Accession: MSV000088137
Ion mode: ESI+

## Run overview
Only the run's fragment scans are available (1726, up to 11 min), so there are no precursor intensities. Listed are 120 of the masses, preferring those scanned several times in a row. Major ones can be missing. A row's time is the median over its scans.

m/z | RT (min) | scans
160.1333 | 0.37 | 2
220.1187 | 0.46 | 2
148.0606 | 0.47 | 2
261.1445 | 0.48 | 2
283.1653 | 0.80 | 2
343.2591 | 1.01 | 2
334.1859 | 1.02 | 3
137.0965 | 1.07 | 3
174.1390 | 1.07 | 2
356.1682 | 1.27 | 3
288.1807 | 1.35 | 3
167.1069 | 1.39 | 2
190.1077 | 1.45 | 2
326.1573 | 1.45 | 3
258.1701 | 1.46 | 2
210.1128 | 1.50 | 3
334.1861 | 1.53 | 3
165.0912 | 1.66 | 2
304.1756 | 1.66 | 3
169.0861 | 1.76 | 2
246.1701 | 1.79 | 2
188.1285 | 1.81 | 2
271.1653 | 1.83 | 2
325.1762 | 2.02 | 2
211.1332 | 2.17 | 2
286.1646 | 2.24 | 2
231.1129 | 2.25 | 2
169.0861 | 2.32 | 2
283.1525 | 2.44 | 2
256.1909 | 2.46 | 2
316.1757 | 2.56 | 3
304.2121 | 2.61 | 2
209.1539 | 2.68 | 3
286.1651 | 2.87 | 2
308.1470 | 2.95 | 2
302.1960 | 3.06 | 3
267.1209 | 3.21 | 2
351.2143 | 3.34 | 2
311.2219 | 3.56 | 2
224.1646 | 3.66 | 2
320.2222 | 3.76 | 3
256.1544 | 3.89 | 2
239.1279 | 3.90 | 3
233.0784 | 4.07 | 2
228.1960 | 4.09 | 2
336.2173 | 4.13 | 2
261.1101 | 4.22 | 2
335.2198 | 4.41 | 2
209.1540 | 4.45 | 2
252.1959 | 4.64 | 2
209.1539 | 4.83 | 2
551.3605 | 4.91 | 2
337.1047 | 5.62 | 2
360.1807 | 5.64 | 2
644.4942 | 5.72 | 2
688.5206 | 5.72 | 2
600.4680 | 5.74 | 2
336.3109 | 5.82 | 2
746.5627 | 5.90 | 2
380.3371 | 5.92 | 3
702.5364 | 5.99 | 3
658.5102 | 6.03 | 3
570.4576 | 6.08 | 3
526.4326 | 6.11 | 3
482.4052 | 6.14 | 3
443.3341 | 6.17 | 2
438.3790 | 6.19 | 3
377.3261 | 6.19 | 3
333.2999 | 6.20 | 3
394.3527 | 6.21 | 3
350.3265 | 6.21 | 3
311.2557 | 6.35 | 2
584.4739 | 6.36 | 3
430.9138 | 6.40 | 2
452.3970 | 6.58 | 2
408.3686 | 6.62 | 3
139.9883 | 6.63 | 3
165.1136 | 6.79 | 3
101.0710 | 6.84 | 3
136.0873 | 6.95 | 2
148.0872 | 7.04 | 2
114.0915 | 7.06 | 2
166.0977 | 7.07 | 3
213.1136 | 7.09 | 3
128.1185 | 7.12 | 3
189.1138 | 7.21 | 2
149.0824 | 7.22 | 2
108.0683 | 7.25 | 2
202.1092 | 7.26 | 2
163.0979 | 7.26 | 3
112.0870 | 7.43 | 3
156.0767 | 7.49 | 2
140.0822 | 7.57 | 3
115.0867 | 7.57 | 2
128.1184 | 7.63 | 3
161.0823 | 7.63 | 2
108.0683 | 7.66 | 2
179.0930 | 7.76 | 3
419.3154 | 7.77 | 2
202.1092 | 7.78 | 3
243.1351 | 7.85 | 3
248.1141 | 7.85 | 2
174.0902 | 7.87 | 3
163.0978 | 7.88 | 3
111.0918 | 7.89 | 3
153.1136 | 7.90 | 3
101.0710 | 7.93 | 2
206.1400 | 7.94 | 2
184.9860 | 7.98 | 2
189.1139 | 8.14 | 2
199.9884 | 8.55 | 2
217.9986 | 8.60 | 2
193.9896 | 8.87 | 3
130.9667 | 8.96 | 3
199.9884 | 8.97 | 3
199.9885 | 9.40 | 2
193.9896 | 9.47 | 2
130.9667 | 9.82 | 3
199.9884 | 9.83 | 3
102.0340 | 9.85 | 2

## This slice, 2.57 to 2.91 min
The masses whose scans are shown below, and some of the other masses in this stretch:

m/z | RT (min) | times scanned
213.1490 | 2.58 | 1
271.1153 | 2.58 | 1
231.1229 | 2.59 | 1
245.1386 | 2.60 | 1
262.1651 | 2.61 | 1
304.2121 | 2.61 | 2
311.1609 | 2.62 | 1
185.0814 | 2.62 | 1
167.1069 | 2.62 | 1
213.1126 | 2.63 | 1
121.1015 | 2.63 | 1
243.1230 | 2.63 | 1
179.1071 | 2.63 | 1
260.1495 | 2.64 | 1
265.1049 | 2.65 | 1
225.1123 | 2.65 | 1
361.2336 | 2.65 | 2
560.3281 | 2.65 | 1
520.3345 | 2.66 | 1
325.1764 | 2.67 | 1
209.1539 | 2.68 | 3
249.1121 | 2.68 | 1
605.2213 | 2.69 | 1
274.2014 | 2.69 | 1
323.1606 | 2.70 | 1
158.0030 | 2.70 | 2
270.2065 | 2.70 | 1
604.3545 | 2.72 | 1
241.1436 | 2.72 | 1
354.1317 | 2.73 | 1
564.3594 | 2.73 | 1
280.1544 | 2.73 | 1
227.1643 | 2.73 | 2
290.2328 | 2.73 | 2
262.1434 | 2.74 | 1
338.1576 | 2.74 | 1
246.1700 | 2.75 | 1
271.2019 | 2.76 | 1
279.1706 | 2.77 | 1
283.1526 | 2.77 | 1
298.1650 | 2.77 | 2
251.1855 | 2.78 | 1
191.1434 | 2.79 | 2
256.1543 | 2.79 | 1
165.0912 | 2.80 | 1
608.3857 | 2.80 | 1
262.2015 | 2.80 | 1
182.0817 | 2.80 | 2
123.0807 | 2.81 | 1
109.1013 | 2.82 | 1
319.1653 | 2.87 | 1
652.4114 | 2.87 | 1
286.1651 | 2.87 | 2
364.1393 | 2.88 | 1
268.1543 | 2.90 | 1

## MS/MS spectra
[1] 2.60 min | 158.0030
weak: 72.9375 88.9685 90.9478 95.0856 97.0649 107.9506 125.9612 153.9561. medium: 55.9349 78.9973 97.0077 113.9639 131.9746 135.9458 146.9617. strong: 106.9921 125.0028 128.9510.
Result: Reads as iron adduct ion (FeC5H10O2+). A better scan would help confirm this.

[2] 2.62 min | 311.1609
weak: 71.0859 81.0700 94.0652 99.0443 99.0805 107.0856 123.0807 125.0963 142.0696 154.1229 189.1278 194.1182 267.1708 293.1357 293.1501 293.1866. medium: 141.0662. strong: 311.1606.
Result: Ion C15H23N2O5+, likely [M+H]+ of C15H22N2O5; structure open. A better scan would help confirm this.
Peak formulas, by exact mass: 71.0859 = C5H11+ | 81.0700 = C6H9+ | 94.0652 = C6H8N+ | 99.0443 = C5H7O2+ | 99.0805 = C6H11O+ | 107.0856 = C8H11+ | 123.0807 = C8H11O+ | 125.0963 = C8H13O+ | 141.0662 = C6H9N2O2+ | 154.1229 = C9H16NO+ | 189.1278 = C13H17O+ | 194.1182 = C11H16NO2+ | 267.1708 = C14H23N2O3+ (loss of CO2) | 293.1501 = C15H21N2O4+ (loss of H2O) | 311.1606 = C15H23N2O5+ precursor

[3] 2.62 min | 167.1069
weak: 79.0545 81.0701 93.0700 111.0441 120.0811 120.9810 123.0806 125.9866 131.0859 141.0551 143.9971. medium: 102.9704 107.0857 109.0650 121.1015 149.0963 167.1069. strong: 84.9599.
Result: Ion C10H15O2+, likely [M+H]+ of C10H14O2; structure open.

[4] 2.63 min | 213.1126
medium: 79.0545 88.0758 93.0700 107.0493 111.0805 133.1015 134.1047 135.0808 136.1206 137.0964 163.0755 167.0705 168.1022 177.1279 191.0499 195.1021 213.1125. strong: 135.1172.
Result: Ion C11H17O4+, likely [M+H]+ of C11H16O4; structure open.
Peak formulas, by exact mass: 79.0545 = C6H7+ | 93.0700 = C7H9+ | 107.0493 = C7H7O+ | 111.0805 = C7H11O+ | 133.1015 = C10H13+ (loss of CH4O4) | 135.0808 = C9H11O+ (loss of C2H6O3) | 135.1172 = C10H15+ (loss of CH2O4) | 137.0964 = C9H13O+ (loss of C2H4O3) | 163.0755 = C10H11O2+ | 167.0705 = C9H11O3+ (loss of C2H6O) | 195.1021 = C11H15O3+ (loss of H2O) | 213.1125 = C11H17O4+ precursor
Possible structures for C11H16O4 [M+H]+ (probability): 0.15 4-(3-hydroxypropyl)-2,6-dimethoxyphenol, COc1cc(CCCO)cc(OC)c1O | 0.85 other

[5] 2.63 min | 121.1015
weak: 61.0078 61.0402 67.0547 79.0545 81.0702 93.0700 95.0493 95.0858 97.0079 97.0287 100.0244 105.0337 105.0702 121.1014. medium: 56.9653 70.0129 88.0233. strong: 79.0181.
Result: Ion formula C9H13+; adduct and structure open. A better scan would help confirm this. Some main peaks are unassigned, so the spectrum may be mixed.

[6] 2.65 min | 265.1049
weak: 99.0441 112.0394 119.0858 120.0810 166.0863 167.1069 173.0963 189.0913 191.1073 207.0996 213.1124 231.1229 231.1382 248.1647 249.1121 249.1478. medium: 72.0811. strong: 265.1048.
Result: Tentative composition C12H18NaO5+. A better scan would help confirm this.

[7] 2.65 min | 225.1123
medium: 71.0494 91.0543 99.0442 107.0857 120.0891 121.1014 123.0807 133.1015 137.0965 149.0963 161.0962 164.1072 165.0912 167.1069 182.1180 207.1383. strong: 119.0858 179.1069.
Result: Ion C12H17O4+, likely [M+H]+ of C12H16O4; structure open.
Peak formulas, by exact mass: 71.0494 = C4H7O+ | 91.0543 = C7H7+ | 99.0442 = C5H7O2+ | 107.0857 = C8H11+ | 119.0858 = C9H11+ | 121.1014 = C9H13+ | 123.0807 = C8H11O+ | 133.1015 = C10H13+ (loss of C2H4O4) | 137.0965 = C9H13O+ (loss of C3H4O3) | 149.0963 = C10H13O+ (loss of C2H4O3) | 161.0962 = C11H13O+ (loss of CH2O2 + H2O) | 165.0912 = C10H13O2+ (loss of C2H4O2) | 167.1069 = C10H15O2+ (loss of C2H2O2) | 179.1069 = C11H15O2+ (loss of CH2O2)

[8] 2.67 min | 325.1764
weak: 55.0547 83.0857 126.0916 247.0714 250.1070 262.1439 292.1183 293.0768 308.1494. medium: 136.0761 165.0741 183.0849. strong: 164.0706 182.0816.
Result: Ion C16H25N2O5+, likely [M+H]+ of C16H24N2O5; structure open. A better scan would help confirm this.
Peak formulas, by exact mass: 83.0857 = C6H11+ | 126.0916 = C7H12NO+ | 136.0761 = C8H10NO+ | 164.0706 = C9H10NO2+ | 182.0816 = C9H12NO3+

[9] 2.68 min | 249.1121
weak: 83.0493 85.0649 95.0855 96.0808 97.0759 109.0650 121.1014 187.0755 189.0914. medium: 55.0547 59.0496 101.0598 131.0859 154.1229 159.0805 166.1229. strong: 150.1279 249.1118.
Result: Ion formula C14H17O4+; adduct and structure open. A better scan would help confirm this.

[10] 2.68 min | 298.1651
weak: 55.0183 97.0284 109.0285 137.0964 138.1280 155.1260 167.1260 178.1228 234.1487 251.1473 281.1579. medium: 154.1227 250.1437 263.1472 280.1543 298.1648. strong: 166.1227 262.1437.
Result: Ion formula C15H24NO5+; adduct and structure open.
Peak formulas, by exact mass: 97.0284 = C5H5O2+ | 109.0285 = C6H5O2+ | 154.1227 = C9H16NO+ | 166.1227 = C10H16NO+ | 250.1437 = C14H20NO3+ (loss of CH4O2) | 262.1437 = C15H20NO3+ (loss of 2 H2O) | 280.1543 = C15H22NO4+ (loss of H2O) | 298.1648 = C15H24NO5+ precursor

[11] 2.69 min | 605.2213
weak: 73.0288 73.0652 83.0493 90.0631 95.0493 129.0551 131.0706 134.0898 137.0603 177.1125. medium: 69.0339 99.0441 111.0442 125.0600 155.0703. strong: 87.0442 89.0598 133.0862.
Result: Tentatively Lyoniresinol 9'-glucoside, COc1cc(C2c3c(cc(OC)c(O)c3OC)CC(CO)C2COC2OC(CO)C(O)C(O)C2O)cc(OC)c1O or a related isomer (C28H38O13, [M+Na]+). Another ion of the same compound would help confirm this.
Peak formulas, by exact mass: 69.0339 = C4H5O+ | 73.0288 = C3H5O2+ | 73.0652 = C4H9O+ | 83.0493 = C5H7O+ | 87.0442 = C4H7O2+ | 89.0598 = C4H9O2+ | 99.0441 = C5H7O2+ | 111.0442 = C6H7O2+ | 125.0600 = C7H9O2+ | 129.0551 = C6H9O3+ | 131.0706 = C6H11O3+ | 133.0862 = C6H13O3+ | 155.0703 = C8H11O3+ | 177.1125 = C8H17O4+

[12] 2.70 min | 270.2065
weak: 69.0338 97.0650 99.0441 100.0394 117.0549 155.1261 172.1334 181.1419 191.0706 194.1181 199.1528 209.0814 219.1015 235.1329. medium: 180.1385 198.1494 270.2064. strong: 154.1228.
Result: Ion formula C15H28NO3+; adduct and structure open.
Peak formulas, by exact mass: 99.0441 = C5H7O2+ | 117.0549 = C5H9O3+ | 154.1228 = C9H16NO+ | 180.1385 = C11H18NO+ (loss of C4H10O2) | 198.1494 = C11H20NO2+ (loss of C4H8O) | 270.2064 = C15H28NO3+ precursor

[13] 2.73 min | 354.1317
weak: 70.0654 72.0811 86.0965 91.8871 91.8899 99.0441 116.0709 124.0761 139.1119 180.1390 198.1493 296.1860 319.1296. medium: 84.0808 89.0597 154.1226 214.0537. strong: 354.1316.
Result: Ion C15H25KNO6+, likely [M+K]+ of C15H25NO6; structure open. Another ion of the same compound would help confirm this.
Peak formulas, by exact mass: 70.0654 = C4H8N+ | 72.0811 = C4H10N+ | 84.0808 = C5H10N+ | 86.0965 = C5H12N+ | 89.0597 = C4H9O2+ | 99.0441 = C5H7O2+ | 116.0709 = C5H10NO2+ | 124.0761 = C7H10NO+ | 139.1119 = C9H15O+ | 154.1226 = C9H16NO+ | 180.1390 = C11H18NO+ | 198.1493 = C11H20NO2+ | 354.1316 = C15H25KNO6+ precursor

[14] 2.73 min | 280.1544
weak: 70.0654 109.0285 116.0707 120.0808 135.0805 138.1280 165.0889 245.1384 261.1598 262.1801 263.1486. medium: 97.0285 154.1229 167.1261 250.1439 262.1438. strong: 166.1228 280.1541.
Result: Ion formula C15H22NO4+; adduct and structure open.
Peak formulas, by exact mass: 70.0654 = C4H8N+ | 97.0285 = C5H5O2+ | 116.0707 = C5H10NO2+ | 120.0808 = C8H10N+ | 135.0805 = C9H11O+ | 138.1280 = C9H16N+ | 154.1229 = C9H16NO+ | 166.1228 = C10H16NO+ | 250.1439 = C14H20NO3+ (loss of CH2O) | 262.1438 = C15H20NO3+ (loss of H2O) | 280.1541 = C15H22NO4+ precursor

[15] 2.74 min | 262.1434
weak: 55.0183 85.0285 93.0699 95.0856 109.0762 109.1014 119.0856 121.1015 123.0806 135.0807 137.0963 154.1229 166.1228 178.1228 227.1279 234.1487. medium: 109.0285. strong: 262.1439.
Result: Tentative composition C15H20NO3+.
Peak formulas, by exact mass: 55.0183 = C3H3O+ | 85.0285 = C4H5O2+ | 93.0699 = C7H9+ | 95.0856 = C7H11+ | 109.0285 = C6H5O2+ | 109.1014 = C8H13+ | 119.0856 = C9H11+ | 121.1015 = C9H13+ | 123.0806 = C8H11O+ | 135.0807 = C9H11O+ | 137.0963 = C9H13O+ | 154.1229 = C9H16NO+ | 166.1228 = C10H16NO+ (loss of C5H4O2) | 178.1228 = C11H16NO+ (loss of C4H4O2) | 234.1487 = C14H20NO2+ (loss of CO) | 262.1439 = C15H20NO3+ precursor

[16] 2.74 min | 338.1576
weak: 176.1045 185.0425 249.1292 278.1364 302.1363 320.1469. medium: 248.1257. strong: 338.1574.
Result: Comes out with scan 13, and the two masses fit one molecule, C15H25NO6, as [M+K]+ there and [M+Na]+ here. That would make the ion C15H25NNaO6+.
Peak formulas, by exact mass: 176.1045 = C9H15NNaO+ | 185.0425 = C6H10NaO5+ | 248.1257 = C12H19NNaO3+ (loss of C3H6O3) | 278.1364 = C13H21NNaO4+ (loss of C2H4O2) | 320.1469 = C15H23NNaO5+ (loss of H2O) | 338.1574 = C15H25NNaO6+ precursor

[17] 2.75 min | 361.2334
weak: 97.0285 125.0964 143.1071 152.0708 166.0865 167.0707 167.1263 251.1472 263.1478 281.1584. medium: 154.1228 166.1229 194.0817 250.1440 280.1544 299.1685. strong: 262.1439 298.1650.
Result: Tentative composition C17H33N2O6+.
Peak formulas, by exact mass: 152.0708 = C8H10NO2+ | 154.1228 = C9H16NO+ | 166.0865 = C9H12NO2+ | 166.1229 = C10H16NO+ | 167.0707 = C9H11O3+ | 194.0817 = C10H12NO3+ | 250.1440 = C14H20NO3+ | 262.1439 = C15H20NO3+ | 280.1544 = C15H22NO4+ | 298.1650 = C15H24NO5+

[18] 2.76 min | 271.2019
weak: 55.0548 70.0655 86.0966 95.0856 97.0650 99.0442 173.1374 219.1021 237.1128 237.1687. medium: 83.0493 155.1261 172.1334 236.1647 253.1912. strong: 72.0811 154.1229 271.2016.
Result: Ion C14H27N2O3+, likely [M+H]+ of C14H26N2O3; structure open.
Peak formulas, by exact mass: 55.0548 = C4H7+ | 70.0655 = C4H8N+ | 72.0811 = C4H10N+ | 83.0493 = C5H7O+ | 86.0966 = C5H12N+ | 97.0650 = C6H9O+ | 99.0442 = C5H7O2+ | 154.1229 = C9H16NO+ | 172.1334 = C9H18NO2+ (loss of C5H9NO) | 236.1647 = C14H22NO2+ (loss of H2O + NH3) | 253.1912 = C14H25N2O2+ (loss of H2O) | 271.2016 = C14H27N2O3+ precursor
Possible structures for C14H26N2O3 [M+H]+ (probability): 0.30 CC(C)C(N)C(=O)NCC1(CC(=O)O)CCCCC1 | 0.70 other

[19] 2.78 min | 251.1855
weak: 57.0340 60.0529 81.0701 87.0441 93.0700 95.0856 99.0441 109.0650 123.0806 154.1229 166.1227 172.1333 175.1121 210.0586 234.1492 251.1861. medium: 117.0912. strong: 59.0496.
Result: Ion C12H27O5+, likely [M+H]+ of C12H26O5; structure open.
Peak formulas, by exact mass: 57.0340 = C3H5O+ | 59.0496 = C3H7O+ | 117.0912 = C6H13O2+ | 251.1861 = C12H27O5+ precursor
Possible structures for C12H26O5 [M+H]+ (probability): 0.48 Tetrapropylene glycol, CC(O)COC(C)COC(C)COC(C)CO | 0.05 CC(O)COCC(C)OC(C)COCC(C)O | 0.04 1-[2-[2-(2-hydroxypropoxy)propoxy]propoxy]propan-2-ol, CC(O)COCC(C)OCC(C)OCC(C)O | 0.04 CC(O)COC(C)COCC(C)OCC(C)O | 0.39 other

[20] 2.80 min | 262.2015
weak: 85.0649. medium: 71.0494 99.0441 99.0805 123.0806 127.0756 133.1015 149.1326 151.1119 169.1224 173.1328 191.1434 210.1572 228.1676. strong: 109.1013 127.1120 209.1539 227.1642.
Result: Ion C13H28NO4+, likely [M+NH4]+ of C13H24O4; structure open.
Peak formulas, by exact mass: 71.0494 = C4H7O+ | 85.0649 = C5H9O+ | 99.0441 = C5H7O2+ | 99.0805 = C6H11O+ | 109.1013 = C8H13+ | 123.0806 = C8H11O+ | 127.0756 = C7H11O2+ | 127.1120 = C8H15O+ | 133.1015 = C10H13+ | 149.1326 = C11H17+ | 151.1119 = C10H15O+ | 169.1224 = C10H17O2+ | 173.1328 = C13H17+ | 191.1434 = C13H19O+ | 209.1539 = C13H21O2+ (loss of 2 H2O + NH3) | 227.1642 = C13H23O3+ (loss of H2O + NH3)
Possible structures for C13H24O4 [M+NH4]+ (probability): 0.11 CC(=O)CCC(O)C1(C)CCC(C(C)(C)O)O1 | 0.89 other

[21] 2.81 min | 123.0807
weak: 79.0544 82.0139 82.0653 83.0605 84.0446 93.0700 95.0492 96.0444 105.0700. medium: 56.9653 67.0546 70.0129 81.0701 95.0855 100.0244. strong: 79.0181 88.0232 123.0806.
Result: Ion C8H11O+, likely [M+H]+ of C8H10O; structure open.
Peak formulas, by exact mass: 67.0546 = C5H7+ (loss of C3H4O) | 79.0181 = C5H3O+ (loss of C3H8) | 79.0544 = C6H7+ (loss of C2H4O) | 81.0701 = C6H9+ (loss of C2H2O) | 95.0492 = C6H7O+ (loss of C2H4) | 95.0855 = C7H11+ (loss of CO) | 105.0700 = C8H9+ (loss of H2O) | 123.0806 = C8H11O+ precursor

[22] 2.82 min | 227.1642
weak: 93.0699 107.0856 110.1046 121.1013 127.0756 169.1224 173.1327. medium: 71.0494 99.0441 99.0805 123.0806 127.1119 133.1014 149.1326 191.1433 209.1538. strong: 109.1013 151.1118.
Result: Comes out with scan 20, and the two masses fit one molecule, C13H24O4, as [M+NH4]+ there and [M+H-H2O]+ here. The ion is then C13H23O3+.
Peak formulas, by exact mass: 71.0494 = C4H7O+ | 93.0699 = C7H9+ | 99.0441 = C5H7O2+ | 99.0805 = C6H11O+ | 107.0856 = C8H11+ | 109.1013 = C8H13+ | 121.1013 = C9H13+ | 123.0806 = C8H11O+ | 127.0756 = C7H11O2+ | 127.1119 = C8H15O+ | 133.1014 = C10H13+ | 149.1326 = C11H17+ (loss of C2H6O3) | 151.1118 = C10H15O+ (loss of C3H8O2) | 169.1224 = C10H17O2+ (loss of C3H6O) | 173.1327 = C13H17+ (loss of 3 H2O) | 191.1433 = C13H19O+ (loss of 2 H2O) | 209.1538 = C13H21O2+ (loss of H2O)

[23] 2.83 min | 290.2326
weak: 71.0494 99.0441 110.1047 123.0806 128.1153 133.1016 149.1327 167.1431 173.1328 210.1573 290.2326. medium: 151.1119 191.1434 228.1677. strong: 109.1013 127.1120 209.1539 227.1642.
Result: Ion C15H32NO4+, likely [M+NH4]+ of C15H28O4; structure open.
Peak formulas, by exact mass: 71.0494 = C4H7O+ | 99.0441 = C5H7O2+ | 109.1013 = C8H13+ | 123.0806 = C8H11O+ | 127.1120 = C8H15O+ | 133.1016 = C10H13+ | 149.1327 = C11H17+ | 151.1119 = C10H15O+ | 173.1328 = C13H17+ | 191.1434 = C13H19O+ | 209.1539 = C13H21O2+ | 227.1642 = C13H23O3+ | 290.2326 = C15H32NO4+ precursor

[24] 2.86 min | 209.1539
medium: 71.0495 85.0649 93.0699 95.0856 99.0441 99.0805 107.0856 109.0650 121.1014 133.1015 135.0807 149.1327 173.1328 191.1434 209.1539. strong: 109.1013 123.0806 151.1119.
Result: Ion formula C13H21O2+; adduct and structure open.
Peak formulas, by exact mass: 71.0495 = C4H7O+ | 85.0649 = C5H9O+ | 93.0699 = C7H9+ | 95.0856 = C7H11+ | 99.0441 = C5H7O2+ | 99.0805 = C6H11O+ | 107.0856 = C8H11+ | 109.0650 = C7H9O+ | 109.1013 = C8H13+ | 121.1014 = C9H13+ (loss of C4H8O2) | 123.0806 = C8H11O+ (loss of C5H10O) | 133.1015 = C10H13+ (loss of C3H8O2) | 135.0807 = C9H11O+ (loss of C4H10O) | 149.1327 = C11H17+ (loss of C2H4O2) | 151.1119 = C10H15O+ (loss of C3H6O) | 173.1328 = C13H17+ (loss of 2 H2O) | 191.1434 = C13H19O+ (loss of H2O) | 209.1539 = C13H21O2+ precursor

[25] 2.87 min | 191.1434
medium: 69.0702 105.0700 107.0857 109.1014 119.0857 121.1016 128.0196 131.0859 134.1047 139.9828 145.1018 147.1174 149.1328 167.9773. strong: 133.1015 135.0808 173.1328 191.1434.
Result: Ion formula C13H19O+; adduct and structure open.
Peak formulas, by exact mass: 69.0702 = C5H9+ | 105.0700 = C8H9+ (loss of C5H10O) | 107.0857 = C8H11+ (loss of C5H8O) | 109.1014 = C8H13+ (loss of C5H6O) | 119.0857 = C9H11+ (loss of C4H8O) | 121.1016 = C9H13+ (loss of C4H6O) | 131.0859 = C10H11+ (loss of C3H8O) | 133.1015 = C10H13+ (loss of C3H6O) | 135.0808 = C9H11O+ (loss of C4H8) | 145.1018 = C11H13+ (loss of C2H6O) | 147.1174 = C11H15+ (loss of C2H4O) | 149.1328 = C11H17+ (loss of C2H2O) | 173.1328 = C13H17+ (loss of H2O) | 191.1434 = C13H19O+ precursor

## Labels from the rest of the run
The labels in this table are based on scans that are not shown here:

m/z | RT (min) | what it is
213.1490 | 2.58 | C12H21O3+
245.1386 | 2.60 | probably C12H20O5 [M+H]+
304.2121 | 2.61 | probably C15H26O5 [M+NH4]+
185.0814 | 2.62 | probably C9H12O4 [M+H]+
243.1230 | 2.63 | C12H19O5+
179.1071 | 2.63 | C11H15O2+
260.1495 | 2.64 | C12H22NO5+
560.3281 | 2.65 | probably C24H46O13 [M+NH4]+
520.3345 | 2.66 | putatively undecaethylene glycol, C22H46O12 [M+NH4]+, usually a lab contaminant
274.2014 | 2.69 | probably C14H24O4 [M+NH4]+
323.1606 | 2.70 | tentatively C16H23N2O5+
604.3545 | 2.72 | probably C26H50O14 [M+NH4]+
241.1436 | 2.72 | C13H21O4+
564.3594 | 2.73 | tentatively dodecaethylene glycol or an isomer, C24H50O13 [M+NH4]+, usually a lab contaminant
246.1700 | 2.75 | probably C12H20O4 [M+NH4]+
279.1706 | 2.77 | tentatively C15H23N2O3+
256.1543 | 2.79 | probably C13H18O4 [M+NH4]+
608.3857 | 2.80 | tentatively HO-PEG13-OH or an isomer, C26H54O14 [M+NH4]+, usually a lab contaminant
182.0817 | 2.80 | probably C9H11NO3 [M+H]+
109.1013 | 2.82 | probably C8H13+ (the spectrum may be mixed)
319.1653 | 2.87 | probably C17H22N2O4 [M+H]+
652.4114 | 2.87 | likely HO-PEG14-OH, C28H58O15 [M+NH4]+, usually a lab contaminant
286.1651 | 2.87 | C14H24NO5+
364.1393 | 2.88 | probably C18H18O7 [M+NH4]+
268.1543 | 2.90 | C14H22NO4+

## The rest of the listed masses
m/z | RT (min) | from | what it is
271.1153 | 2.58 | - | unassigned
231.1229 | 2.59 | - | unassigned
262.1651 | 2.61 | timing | probably [M+NH4]+ of the molecule that gives 245.1386 (C12H20O5)
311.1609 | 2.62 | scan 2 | probably C15H22N2O5 [M+H]+
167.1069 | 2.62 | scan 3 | probably C10H14O2 [M+H]+
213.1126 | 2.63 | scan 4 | probably C11H16O4 [M+H]+
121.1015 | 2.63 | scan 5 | probably C9H13+ (the spectrum may be mixed)
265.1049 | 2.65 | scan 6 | tentatively C12H18NaO5+
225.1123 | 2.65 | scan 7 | probably C12H16O4 [M+H]+
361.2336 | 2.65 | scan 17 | tentatively C17H33N2O6+
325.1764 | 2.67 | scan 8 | probably C16H24N2O5 [M+H]+
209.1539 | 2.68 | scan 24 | C13H21O2+
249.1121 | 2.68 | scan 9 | probably C14H17O4+
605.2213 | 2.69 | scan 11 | tentatively Lyoniresinol 9'-glucoside or an isomer, C28H38O13 [M+Na]+
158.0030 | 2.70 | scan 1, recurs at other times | probably an iron adduct ion (perhaps background, or a peak's tail)
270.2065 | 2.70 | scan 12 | C15H28NO3+
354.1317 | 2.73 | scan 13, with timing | probably [M+K]+ of the molecule that gives 338.1576 (C15H25NO6)
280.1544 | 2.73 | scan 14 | C15H22NO4+
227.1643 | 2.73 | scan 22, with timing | probably [M+H-H2O]+ of the molecule that gives 262.2015 (C13H24O4)
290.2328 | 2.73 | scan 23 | probably C15H28O4 [M+NH4]+
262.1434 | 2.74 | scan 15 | tentatively C15H20NO3+
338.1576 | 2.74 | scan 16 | probably C15H25NO6 [M+Na]+
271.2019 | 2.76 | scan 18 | probably C14H26N2O3 [M+H]+
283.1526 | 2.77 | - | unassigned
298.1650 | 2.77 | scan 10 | C15H24NO5+
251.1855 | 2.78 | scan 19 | probably C12H26O5 [M+H]+
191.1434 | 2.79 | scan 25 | C13H19O+
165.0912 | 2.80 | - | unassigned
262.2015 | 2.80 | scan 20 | probably C13H24O4 [M+NH4]+
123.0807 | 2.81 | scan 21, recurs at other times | probably C8H10O [M+H]+ (perhaps background, or a peak's tail)

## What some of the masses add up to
- At 2.60 min, 2 masses probably come from one molecule, C12H20O5: 245.1386 [M+H]+ and 262.1651 [M+NH4]+.
- At 2.74 min, 2 masses probably come from one molecule, C15H25NO6: 338.1576 [M+Na]+ and 354.1317 [M+K]+.
- At 2.80 min, 2 masses probably come from one molecule, C13H24O4: 262.2015 [M+NH4]+ and 227.1643 [M+H-H2O]+.